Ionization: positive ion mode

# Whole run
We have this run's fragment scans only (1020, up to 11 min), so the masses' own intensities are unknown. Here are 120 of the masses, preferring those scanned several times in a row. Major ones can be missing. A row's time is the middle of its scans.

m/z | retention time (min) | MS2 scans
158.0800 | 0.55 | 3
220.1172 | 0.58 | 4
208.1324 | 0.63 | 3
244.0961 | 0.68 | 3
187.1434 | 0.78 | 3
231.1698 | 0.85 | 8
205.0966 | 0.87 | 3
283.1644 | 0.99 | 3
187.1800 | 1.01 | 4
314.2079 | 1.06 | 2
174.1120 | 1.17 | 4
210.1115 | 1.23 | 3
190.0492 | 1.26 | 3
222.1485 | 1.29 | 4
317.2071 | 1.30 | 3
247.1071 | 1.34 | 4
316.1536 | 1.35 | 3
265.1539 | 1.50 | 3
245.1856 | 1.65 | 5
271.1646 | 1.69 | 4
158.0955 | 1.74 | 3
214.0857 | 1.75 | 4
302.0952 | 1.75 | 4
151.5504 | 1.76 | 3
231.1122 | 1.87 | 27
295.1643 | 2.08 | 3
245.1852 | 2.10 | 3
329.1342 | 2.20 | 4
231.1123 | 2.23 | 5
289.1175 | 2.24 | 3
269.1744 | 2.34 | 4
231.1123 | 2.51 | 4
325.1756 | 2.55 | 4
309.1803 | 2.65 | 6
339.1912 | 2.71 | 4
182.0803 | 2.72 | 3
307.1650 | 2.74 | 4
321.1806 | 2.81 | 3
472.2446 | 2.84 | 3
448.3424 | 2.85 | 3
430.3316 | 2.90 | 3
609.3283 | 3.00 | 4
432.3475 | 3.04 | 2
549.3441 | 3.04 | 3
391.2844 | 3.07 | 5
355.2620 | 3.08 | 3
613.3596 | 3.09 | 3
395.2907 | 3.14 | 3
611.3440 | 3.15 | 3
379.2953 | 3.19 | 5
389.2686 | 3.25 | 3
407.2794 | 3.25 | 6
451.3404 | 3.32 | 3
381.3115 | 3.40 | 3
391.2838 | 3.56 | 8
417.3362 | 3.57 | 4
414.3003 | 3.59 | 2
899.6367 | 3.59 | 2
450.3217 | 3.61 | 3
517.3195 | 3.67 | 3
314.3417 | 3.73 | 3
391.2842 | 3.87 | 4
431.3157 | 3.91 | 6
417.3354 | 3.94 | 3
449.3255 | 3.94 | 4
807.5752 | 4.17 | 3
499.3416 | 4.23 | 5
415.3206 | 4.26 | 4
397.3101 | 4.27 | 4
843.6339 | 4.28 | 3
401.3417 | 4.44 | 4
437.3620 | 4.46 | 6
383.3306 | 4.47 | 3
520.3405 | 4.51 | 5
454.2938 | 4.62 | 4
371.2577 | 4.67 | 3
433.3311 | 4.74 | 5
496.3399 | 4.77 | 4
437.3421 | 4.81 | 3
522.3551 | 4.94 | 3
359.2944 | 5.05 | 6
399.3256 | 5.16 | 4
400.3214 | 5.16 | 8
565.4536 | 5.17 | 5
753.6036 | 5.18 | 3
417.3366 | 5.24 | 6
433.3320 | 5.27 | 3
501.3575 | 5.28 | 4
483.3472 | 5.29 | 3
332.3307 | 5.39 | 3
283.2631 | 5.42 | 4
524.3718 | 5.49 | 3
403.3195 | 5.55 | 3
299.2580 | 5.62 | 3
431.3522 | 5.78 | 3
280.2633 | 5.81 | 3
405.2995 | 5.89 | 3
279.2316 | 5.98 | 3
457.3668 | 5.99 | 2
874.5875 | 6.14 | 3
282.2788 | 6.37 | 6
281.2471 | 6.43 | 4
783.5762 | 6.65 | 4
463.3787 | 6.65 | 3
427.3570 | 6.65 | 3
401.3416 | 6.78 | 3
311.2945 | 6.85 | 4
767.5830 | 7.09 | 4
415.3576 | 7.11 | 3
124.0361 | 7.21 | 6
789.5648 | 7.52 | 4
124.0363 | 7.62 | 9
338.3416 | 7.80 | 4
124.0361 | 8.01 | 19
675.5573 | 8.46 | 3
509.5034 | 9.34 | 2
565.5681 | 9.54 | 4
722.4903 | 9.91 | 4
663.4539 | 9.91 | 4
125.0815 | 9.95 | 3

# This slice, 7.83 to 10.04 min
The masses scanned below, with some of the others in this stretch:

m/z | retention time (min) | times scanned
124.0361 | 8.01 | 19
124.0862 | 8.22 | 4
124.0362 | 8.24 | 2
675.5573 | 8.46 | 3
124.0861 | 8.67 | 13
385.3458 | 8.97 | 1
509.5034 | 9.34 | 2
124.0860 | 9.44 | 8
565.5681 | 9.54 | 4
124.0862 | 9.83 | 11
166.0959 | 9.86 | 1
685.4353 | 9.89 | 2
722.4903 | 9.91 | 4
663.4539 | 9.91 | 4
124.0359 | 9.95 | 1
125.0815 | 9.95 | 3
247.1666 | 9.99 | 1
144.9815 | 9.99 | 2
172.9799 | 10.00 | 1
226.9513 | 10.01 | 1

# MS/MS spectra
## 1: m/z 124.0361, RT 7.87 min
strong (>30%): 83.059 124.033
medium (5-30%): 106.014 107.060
Best ion formula, uncertain: C4H7NNaO2+. This scan alone may not settle the call.

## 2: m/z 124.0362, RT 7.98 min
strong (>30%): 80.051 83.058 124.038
Best ion formula, uncertain: C4H7NNaO2+. This scan alone may not settle the call.

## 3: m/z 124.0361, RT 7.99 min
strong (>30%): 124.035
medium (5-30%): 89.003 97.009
Best ion formula, uncertain: C4H7NNaO2+. This scan alone may not settle the call.

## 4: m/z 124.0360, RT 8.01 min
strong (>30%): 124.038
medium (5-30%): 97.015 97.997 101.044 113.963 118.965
Best ion formula, uncertain: C4H7NNaO2+. This scan alone may not settle the call.

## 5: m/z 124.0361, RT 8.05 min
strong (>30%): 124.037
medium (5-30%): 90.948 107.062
Best ion formula, uncertain: C4H7NNaO2+. This scan alone may not settle the call.

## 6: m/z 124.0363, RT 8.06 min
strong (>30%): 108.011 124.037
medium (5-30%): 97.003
Best ion formula, uncertain: C4H7NNaO2+. This scan alone may not settle the call.

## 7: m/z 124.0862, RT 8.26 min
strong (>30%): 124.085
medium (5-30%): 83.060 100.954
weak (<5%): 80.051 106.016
The ion is C6H10N3+. This scan alone may not settle the call.

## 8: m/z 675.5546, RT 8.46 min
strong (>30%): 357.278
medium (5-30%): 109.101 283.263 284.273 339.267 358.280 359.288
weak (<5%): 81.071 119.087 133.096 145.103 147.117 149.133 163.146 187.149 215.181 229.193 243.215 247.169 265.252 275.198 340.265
The ion is C42H75O6+. Confidence 0.90. Class: Steroids and steroid derivatives.
Peaks: 109.101 C8H13+ | 147.117 C11H15+ | 265.252 C18H33O+ | 283.263 C18H35O2+ | 339.267 C24H35O+ | 357.278 C24H37O2+

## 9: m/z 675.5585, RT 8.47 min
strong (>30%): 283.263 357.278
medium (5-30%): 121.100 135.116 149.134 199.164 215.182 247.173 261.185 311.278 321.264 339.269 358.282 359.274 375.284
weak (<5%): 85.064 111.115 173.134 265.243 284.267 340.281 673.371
Likely formula C42H74O6 ([M+H]+, ion C42H75O6+). Confidence 0.84. Class: Steroids and steroid derivatives.
Peaks: 85.064 C5H9O+ | 135.116 C10H15+ | 261.185 C17H25O2+ | 283.263 C18H35O2+ | 321.264 C17H37O5+ | 339.269 C24H35O+ | 357.278 C24H37O2+ | 359.274 C27H35+
Ranked candidates for C42H74O6 [M+H]+: CCCCCCC(O)CCCCCCCCCCC(=O)OC1CCC2(C)C(CCC3C2CC(O)C2(C)C(C(C)CCC(=O)O)CCC32)C1 (in silico) 8% | CCCCCCC(O)CCCCCCCCCCC(=O)OC1CCC2(C)C(C1)CC(O)C1C2CCC2(C)C(C(C)CCC(=O)O)CCC12 (in silico) 6% | something else 86%

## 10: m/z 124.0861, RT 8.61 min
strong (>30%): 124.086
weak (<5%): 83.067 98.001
The ion is C6H10N3+. This scan alone may not settle the call.

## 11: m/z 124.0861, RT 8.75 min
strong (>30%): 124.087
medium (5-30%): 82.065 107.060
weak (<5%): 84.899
Likely formula C6H9N3 ([M+H]+, ion C6H10N3+). Confidence 0.71.
Peaks: 82.065 C5H8N+ (loss of CH2N2) | 107.060 C6H7N2+ (loss of NH3) | 124.087 C6H10N3+ precursor
Ranked candidates for C6H9N3 [M+H]+: 2-amino-4,6-dimethylpyrimidine, Cc1cc(C)nc(N)n1 26% | benzene-1,3,5-triamine, Nc1cc(N)cc(N)c1 3% | something else 71%

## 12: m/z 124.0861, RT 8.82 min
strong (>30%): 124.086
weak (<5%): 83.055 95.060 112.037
The ion is C6H10N3+. This scan alone may not settle the call.

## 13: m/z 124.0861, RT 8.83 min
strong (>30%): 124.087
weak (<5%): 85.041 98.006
Best ion formula, uncertain: C6H10N3+. This scan alone may not settle the call.

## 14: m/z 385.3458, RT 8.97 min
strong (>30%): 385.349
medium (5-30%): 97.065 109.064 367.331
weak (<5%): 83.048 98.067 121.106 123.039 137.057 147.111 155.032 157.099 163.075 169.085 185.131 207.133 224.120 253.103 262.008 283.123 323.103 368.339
Low-mass fragments fit 97.065 C6H9O+.

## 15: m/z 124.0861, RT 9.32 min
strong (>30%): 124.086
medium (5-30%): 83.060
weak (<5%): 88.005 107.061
The ion is C6H10N3+. This scan alone may not settle the call. Confidence 0.95.
Peaks: 83.060 C4H7N2+ (loss of C2H3N) | 124.086 C6H10N3+ precursor

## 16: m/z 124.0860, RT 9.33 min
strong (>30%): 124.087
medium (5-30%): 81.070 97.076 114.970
Best ion formula, uncertain: C6H10N3+. This scan alone may not settle the call.

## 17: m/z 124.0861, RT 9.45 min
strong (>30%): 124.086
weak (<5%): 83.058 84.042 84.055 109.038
The ion is C6H10N3+. This scan alone may not settle the call.

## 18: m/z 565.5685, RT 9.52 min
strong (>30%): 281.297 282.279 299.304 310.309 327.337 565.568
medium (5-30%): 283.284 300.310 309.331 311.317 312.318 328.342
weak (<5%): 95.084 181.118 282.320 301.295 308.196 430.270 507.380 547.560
Likely N-[2-(hexadecanoylamino)ethyl]octadecanamide, CCCCCCCCCCCCCCCCCC(=O)NCCNC(=O)CCCCCCCCCCCCCCC or a close isomer (C36H72N2O2, [M+H]+). Confidence 0.72.
Peaks: 282.279 C18H36NO+ | 299.304 C18H39N2O+ | 310.309 C20H40NO+ | 327.337 C20H43N2O+ | 565.568 C36H73N2O2+ precursor

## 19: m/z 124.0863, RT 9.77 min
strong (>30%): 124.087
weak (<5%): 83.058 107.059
The ion is C6H10N3+. This scan alone may not settle the call.

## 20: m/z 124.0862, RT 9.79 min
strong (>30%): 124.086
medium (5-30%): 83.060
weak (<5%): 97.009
The ion is C6H10N3+. This scan alone may not settle the call. Confidence 0.93.
Peaks: 83.060 C4H7N2+ (loss of C2H3N) | 124.086 C6H10N3+ precursor

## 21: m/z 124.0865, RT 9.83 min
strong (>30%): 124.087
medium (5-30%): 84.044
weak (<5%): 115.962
Best ion formula, uncertain: C6H10N3+. This scan alone may not settle the call.

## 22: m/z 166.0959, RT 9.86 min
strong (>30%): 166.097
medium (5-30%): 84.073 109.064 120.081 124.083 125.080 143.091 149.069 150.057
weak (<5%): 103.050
Precursor loses NH3 to 149.069. Low-mass fragments fit 120.081 C8H10N+. Commonly read as 120.081 (phenylalanine immonium), though other structures fit.

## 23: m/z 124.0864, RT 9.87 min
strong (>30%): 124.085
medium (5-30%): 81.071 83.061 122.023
Best ion formula, uncertain: C6H10N3+.

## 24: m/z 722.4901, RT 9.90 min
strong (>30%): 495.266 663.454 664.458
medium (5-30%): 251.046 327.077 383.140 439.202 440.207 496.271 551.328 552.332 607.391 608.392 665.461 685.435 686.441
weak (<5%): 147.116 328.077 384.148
Best ion formula, uncertain: C44H69NO5P+. Confidence 0.58.
Peaks: 251.046 C12H12O4P+ | 439.202 C26H32O4P+ | 495.266 C30H40O4P+ | 551.328 C34H48O4P+ (loss of C10H21NO) | 607.391 C38H56O4P+ (loss of C6H13NO) | 663.454 C42H64O4P+ (loss of C2H5NO)

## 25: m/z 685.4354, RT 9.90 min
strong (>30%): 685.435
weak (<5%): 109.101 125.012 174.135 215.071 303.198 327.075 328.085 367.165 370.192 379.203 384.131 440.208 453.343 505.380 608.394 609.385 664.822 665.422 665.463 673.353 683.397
The ion is C42H63NaO4P+. Another ion of the same compound would help confirm this.

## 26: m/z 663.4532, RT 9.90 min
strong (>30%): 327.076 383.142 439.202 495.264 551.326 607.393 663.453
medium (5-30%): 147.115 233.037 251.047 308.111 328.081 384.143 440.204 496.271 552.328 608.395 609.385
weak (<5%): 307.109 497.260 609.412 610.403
Tentative: Tris(2,4-di-tert-butylphenyl)phosphate (C42H63O4P, [M+H]+), CC(C)(C)c1ccc(OP(=O)(Oc2ccc(C(C)(C)C)cc2C(C)(C)C)Oc2ccc(C(C)(C)C)cc2C(C)(C)C)c(C(C)(C)C)c1, or a close isomer. Class: Organic acids and derivatives > Organic phosphoric acids and derivatives.
Peaks: 327.076 C18H16O4P+ | 439.202 C26H32O4P+ | 495.264 C30H40O4P+ (loss of C12H24) | 496.271 C30H41O4P+• | 551.326 C34H48O4P+ (loss of C8H16) | 663.453 C42H64O4P+ precursor

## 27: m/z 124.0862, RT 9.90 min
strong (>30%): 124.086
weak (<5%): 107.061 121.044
Likely formula C6H9N3 ([M+H]+, ion C6H10N3+). This scan alone may not settle the call. Confidence 0.90.
Peaks: 107.061 C6H7N2+ (loss of NH3) | 124.086 C6H10N3+ precursor
Ranked candidates for C6H9N3 [M+H]+: 2-amino-4,6-dimethylpyrimidine, Cc1cc(C)nc(N)n1 28% | benzene-1,3,5-triamine, Nc1cc(N)cc(N)c1 14% | benzene-1,2,4-triamine, Nc1ccc(N)c(N)c1 4% | something else 54%

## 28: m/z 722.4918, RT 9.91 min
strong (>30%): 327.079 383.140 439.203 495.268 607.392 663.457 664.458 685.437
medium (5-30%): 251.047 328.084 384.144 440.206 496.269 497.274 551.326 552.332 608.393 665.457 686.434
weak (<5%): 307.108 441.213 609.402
Best ion formula, uncertain: C44H69NO5P+.

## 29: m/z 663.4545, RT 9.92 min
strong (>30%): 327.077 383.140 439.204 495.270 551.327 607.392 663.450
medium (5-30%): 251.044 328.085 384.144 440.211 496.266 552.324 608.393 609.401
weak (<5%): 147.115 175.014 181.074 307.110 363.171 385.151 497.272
[M+H]+ of C42H63O4P, probably Tris(2,4-di-tert-butylphenyl)phosphate, CC(C)(C)c1ccc(OP(=O)(Oc2ccc(C(C)(C)C)cc2C(C)(C)C)Oc2ccc(C(C)(C)C)cc2C(C)(C)C)c(C(C)(C)C)c1. Confidence 0.82. Class: Organic phosphoric acids and derivatives.
Peaks: 307.110 C23H15O+ | 328.085 C18H17O4P+• | 383.140 C22H24O4P+ | 439.204 C26H32O4P+ | 440.211 C26H33O4P+• | 551.327 C34H48O4P+ (loss of C8H16) | 607.392 C38H56O4P+ (loss of C4H8) | 663.450 C42H64O4P+ precursor
Ranked candidates for C42H63O4P [M+H]+: Tris(2,4-di-tert-butylphenyl)phosphate, CC(C)(C)c1ccc(OP(=O)(Oc2ccc(C(C)(C)C)cc2C(C)(C)C)Oc2ccc(C(C)(C)C)cc2C(C)(C)C)c(C(C)(C)C)c1 82% | something else 18%

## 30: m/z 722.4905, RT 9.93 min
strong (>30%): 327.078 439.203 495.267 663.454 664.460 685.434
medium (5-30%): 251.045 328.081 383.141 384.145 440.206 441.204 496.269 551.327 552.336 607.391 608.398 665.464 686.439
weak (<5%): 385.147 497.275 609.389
Best ion formula, uncertain: C44H69NO5P+. Confidence 0.58.
Peaks: 251.045 C12H12O4P+ | 439.203 C26H32O4P+ | 551.327 C34H48O4P+ (loss of C10H21NO) | 552.336 C34H49O4P+• | 607.391 C38H56O4P+ (loss of C6H13NO) | 663.454 C42H64O4P+ (loss of C2H5NO) | 664.460 C42H65O4P+•

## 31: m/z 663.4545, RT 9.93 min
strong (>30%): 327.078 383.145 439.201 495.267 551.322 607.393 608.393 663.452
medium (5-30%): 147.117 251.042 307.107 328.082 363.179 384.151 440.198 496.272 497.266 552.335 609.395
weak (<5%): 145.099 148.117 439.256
[M+H]+ of C42H63O4P, probably Tris(2,4-di-tert-butylphenyl)phosphate, CC(C)(C)c1ccc(OP(=O)(Oc2ccc(C(C)(C)C)cc2C(C)(C)C)Oc2ccc(C(C)(C)C)cc2C(C)(C)C)c(C(C)(C)C)c1.

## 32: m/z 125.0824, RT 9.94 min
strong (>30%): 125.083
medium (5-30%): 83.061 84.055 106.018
Best ion formula, uncertain: C5H9N4+. Confidence 0.90.
Peaks: 83.061 C4H7N2+ (loss of CH2N2) | 84.055 C3H6N3+ (loss of C2H3N) | 125.083 C5H9N4+ precursor

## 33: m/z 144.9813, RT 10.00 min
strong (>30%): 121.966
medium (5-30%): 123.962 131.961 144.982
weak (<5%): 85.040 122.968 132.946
Likely inorganic or metal-containing ion. Confidence 0.80.

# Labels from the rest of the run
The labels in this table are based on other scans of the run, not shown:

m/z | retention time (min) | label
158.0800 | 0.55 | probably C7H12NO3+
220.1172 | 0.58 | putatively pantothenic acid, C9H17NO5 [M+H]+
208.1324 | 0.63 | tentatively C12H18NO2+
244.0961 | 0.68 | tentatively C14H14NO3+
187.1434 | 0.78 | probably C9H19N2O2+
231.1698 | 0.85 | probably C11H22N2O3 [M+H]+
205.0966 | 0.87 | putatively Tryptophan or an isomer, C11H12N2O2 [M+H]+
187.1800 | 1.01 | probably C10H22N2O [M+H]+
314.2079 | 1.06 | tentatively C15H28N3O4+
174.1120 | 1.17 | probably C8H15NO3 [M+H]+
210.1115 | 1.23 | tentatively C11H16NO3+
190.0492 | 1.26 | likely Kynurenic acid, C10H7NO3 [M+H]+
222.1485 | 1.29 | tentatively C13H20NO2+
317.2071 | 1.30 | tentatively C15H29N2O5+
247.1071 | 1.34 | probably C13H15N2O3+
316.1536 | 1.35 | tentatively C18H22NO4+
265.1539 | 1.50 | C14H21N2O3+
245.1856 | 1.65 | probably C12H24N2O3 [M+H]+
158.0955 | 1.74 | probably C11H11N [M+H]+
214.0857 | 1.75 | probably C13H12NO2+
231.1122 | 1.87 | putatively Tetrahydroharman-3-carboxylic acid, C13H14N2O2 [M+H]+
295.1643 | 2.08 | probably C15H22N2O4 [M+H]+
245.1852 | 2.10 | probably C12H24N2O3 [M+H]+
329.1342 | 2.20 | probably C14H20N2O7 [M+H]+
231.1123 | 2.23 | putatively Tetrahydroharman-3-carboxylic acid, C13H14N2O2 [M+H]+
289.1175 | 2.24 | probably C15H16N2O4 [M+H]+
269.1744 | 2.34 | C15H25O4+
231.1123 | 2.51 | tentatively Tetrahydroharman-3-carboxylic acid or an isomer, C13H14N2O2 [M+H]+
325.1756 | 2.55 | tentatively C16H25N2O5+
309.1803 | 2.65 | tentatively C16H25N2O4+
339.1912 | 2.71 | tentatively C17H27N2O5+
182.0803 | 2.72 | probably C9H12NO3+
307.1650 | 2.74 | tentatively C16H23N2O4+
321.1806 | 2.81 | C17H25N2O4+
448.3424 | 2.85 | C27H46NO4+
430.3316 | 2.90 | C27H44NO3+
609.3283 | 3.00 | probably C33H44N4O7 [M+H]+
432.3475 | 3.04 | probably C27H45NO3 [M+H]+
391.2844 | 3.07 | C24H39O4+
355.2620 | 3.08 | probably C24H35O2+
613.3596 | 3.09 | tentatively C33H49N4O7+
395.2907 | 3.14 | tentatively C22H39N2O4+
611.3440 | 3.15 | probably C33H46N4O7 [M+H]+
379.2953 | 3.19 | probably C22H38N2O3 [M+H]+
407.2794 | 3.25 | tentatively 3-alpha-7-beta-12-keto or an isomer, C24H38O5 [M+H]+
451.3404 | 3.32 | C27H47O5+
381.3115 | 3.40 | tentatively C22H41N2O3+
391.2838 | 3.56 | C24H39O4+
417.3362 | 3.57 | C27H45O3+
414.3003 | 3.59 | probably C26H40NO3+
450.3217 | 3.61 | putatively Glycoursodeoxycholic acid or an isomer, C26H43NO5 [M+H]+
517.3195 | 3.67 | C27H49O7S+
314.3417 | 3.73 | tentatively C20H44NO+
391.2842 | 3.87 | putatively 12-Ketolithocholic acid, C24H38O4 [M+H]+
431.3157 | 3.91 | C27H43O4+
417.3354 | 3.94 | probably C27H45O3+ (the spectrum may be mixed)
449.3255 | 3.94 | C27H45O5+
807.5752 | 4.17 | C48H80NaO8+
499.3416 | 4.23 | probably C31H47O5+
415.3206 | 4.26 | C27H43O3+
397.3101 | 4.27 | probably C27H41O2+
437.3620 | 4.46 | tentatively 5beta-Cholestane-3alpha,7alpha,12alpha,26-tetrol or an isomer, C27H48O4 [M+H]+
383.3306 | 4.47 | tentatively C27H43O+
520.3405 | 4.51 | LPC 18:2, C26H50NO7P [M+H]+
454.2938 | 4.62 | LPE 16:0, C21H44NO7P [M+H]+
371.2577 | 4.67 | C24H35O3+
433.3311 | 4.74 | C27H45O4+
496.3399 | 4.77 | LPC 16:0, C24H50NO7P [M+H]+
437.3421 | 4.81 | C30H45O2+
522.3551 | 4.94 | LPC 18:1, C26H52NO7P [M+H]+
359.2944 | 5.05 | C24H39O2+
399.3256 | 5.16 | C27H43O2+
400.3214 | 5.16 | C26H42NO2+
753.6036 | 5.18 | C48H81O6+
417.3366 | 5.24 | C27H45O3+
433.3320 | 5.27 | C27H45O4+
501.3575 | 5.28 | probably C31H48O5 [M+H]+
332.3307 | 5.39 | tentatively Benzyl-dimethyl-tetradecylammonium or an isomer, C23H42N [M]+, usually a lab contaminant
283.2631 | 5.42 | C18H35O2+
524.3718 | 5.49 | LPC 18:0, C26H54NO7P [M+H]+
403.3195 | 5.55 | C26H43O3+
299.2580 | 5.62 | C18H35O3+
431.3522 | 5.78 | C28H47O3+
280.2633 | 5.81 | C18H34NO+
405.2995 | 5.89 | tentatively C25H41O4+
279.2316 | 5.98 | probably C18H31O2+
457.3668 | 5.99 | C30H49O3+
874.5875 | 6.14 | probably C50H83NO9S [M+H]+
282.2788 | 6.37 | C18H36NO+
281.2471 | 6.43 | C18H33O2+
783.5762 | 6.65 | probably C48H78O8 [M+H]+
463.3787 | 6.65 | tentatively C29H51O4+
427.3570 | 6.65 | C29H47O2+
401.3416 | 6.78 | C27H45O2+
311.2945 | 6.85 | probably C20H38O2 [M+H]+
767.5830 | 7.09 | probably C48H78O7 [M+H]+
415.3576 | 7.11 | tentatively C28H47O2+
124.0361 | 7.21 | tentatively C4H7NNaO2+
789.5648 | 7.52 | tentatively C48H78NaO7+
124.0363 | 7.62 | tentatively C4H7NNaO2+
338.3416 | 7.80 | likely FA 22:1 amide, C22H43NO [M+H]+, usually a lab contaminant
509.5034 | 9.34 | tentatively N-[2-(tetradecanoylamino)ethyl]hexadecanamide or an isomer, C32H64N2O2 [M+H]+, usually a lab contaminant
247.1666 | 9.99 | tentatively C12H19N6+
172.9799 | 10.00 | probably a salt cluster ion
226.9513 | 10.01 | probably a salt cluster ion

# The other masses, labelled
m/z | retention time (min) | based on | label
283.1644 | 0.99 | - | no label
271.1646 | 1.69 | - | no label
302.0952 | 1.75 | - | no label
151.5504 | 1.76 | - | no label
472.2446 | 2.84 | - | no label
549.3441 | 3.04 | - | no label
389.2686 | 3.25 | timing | probably [M+H-H2O]+ of the molecule that gives 407.2794 (tentatively 3-alpha-7-beta-12-keto or an isomer)
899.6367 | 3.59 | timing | probably [2M+H]+ of the molecule that gives 450.3217 (putatively Glycoursodeoxycholic acid or an isomer)
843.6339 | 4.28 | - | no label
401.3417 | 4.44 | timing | probably [M+H-2H2O]+ of the molecule that gives 437.3620 (C27H48O4)
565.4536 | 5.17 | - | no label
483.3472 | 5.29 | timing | probably [M+H-H2O]+ of the molecule that gives 501.3575 (C31H48O5)
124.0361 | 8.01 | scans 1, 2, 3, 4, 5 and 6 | tentatively C4H7NNaO2+
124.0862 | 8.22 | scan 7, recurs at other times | probably C6H10N3+ (perhaps background, or a peak's tail)
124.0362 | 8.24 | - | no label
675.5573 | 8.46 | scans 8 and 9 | probably C42H74O6 [M+H]+
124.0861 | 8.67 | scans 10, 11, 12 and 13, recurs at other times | probably C6H9N3 [M+H]+ (perhaps background, or a peak's tail)
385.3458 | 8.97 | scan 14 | no label
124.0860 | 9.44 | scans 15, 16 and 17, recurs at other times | probably C6H10N3+ (perhaps background, or a peak's tail)
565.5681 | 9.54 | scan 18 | likely N-[2-(hexadecanoylamino)ethyl]octadecanamide or an isomer, C36H72N2O2 [M+H]+, usually a lab contaminant
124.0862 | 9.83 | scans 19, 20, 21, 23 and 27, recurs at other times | probably C6H9N3 [M+H]+ (perhaps background, or a peak's tail)
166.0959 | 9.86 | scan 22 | no label
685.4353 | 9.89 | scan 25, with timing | probably [M+Na]+ of the molecule that gives 663.4539 (likely Tris(2,4-di-tert-butylphenyl)phosphate), usually a lab contaminant
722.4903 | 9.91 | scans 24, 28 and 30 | tentatively C44H69NO5P+
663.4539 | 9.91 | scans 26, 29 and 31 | likely Tris(2,4-di-tert-butylphenyl)phosphate, C42H63O4P [M+H]+, usually a lab contaminant
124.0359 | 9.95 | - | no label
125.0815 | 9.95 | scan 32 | tentatively C5H9N4+
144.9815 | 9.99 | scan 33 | probably an inorganic or metal-containing ion

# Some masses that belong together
- At 3.25 min, 2 masses probably come from one molecule, tentatively 3-alpha-7-beta-12-keto or an isomer (C24H38O5): 407.2794 [M+H]+ and 389.2686 [M+H-H2O]+.
- At 3.61 min, 2 masses probably come from one molecule, putatively Glycoursodeoxycholic acid or an isomer (C26H43NO5): 450.3217 [M+H]+ and 899.6367 [2M+H]+.
- At 4.46 min, 2 masses probably come from one molecule, tentatively 5beta-Cholestane-3alpha,7alpha,12alpha,26-tetrol or an isomer (C27H48O4): 437.3620 [M+H]+ and 401.3417 [M+H-2H2O]+.
- At 5.28 min, 2 masses probably come from one molecule, C31H48O5: 501.3575 [M+H]+ and 483.3472 [M+H-H2O]+.
- At 9.91 min, 2 masses probably come from one molecule, likely Tris(2,4-di-tert-butylphenyl)phosphate (C42H63O4P), usually a lab contaminant: 663.4539 [M+H]+ and 685.4353 [M+Na]+.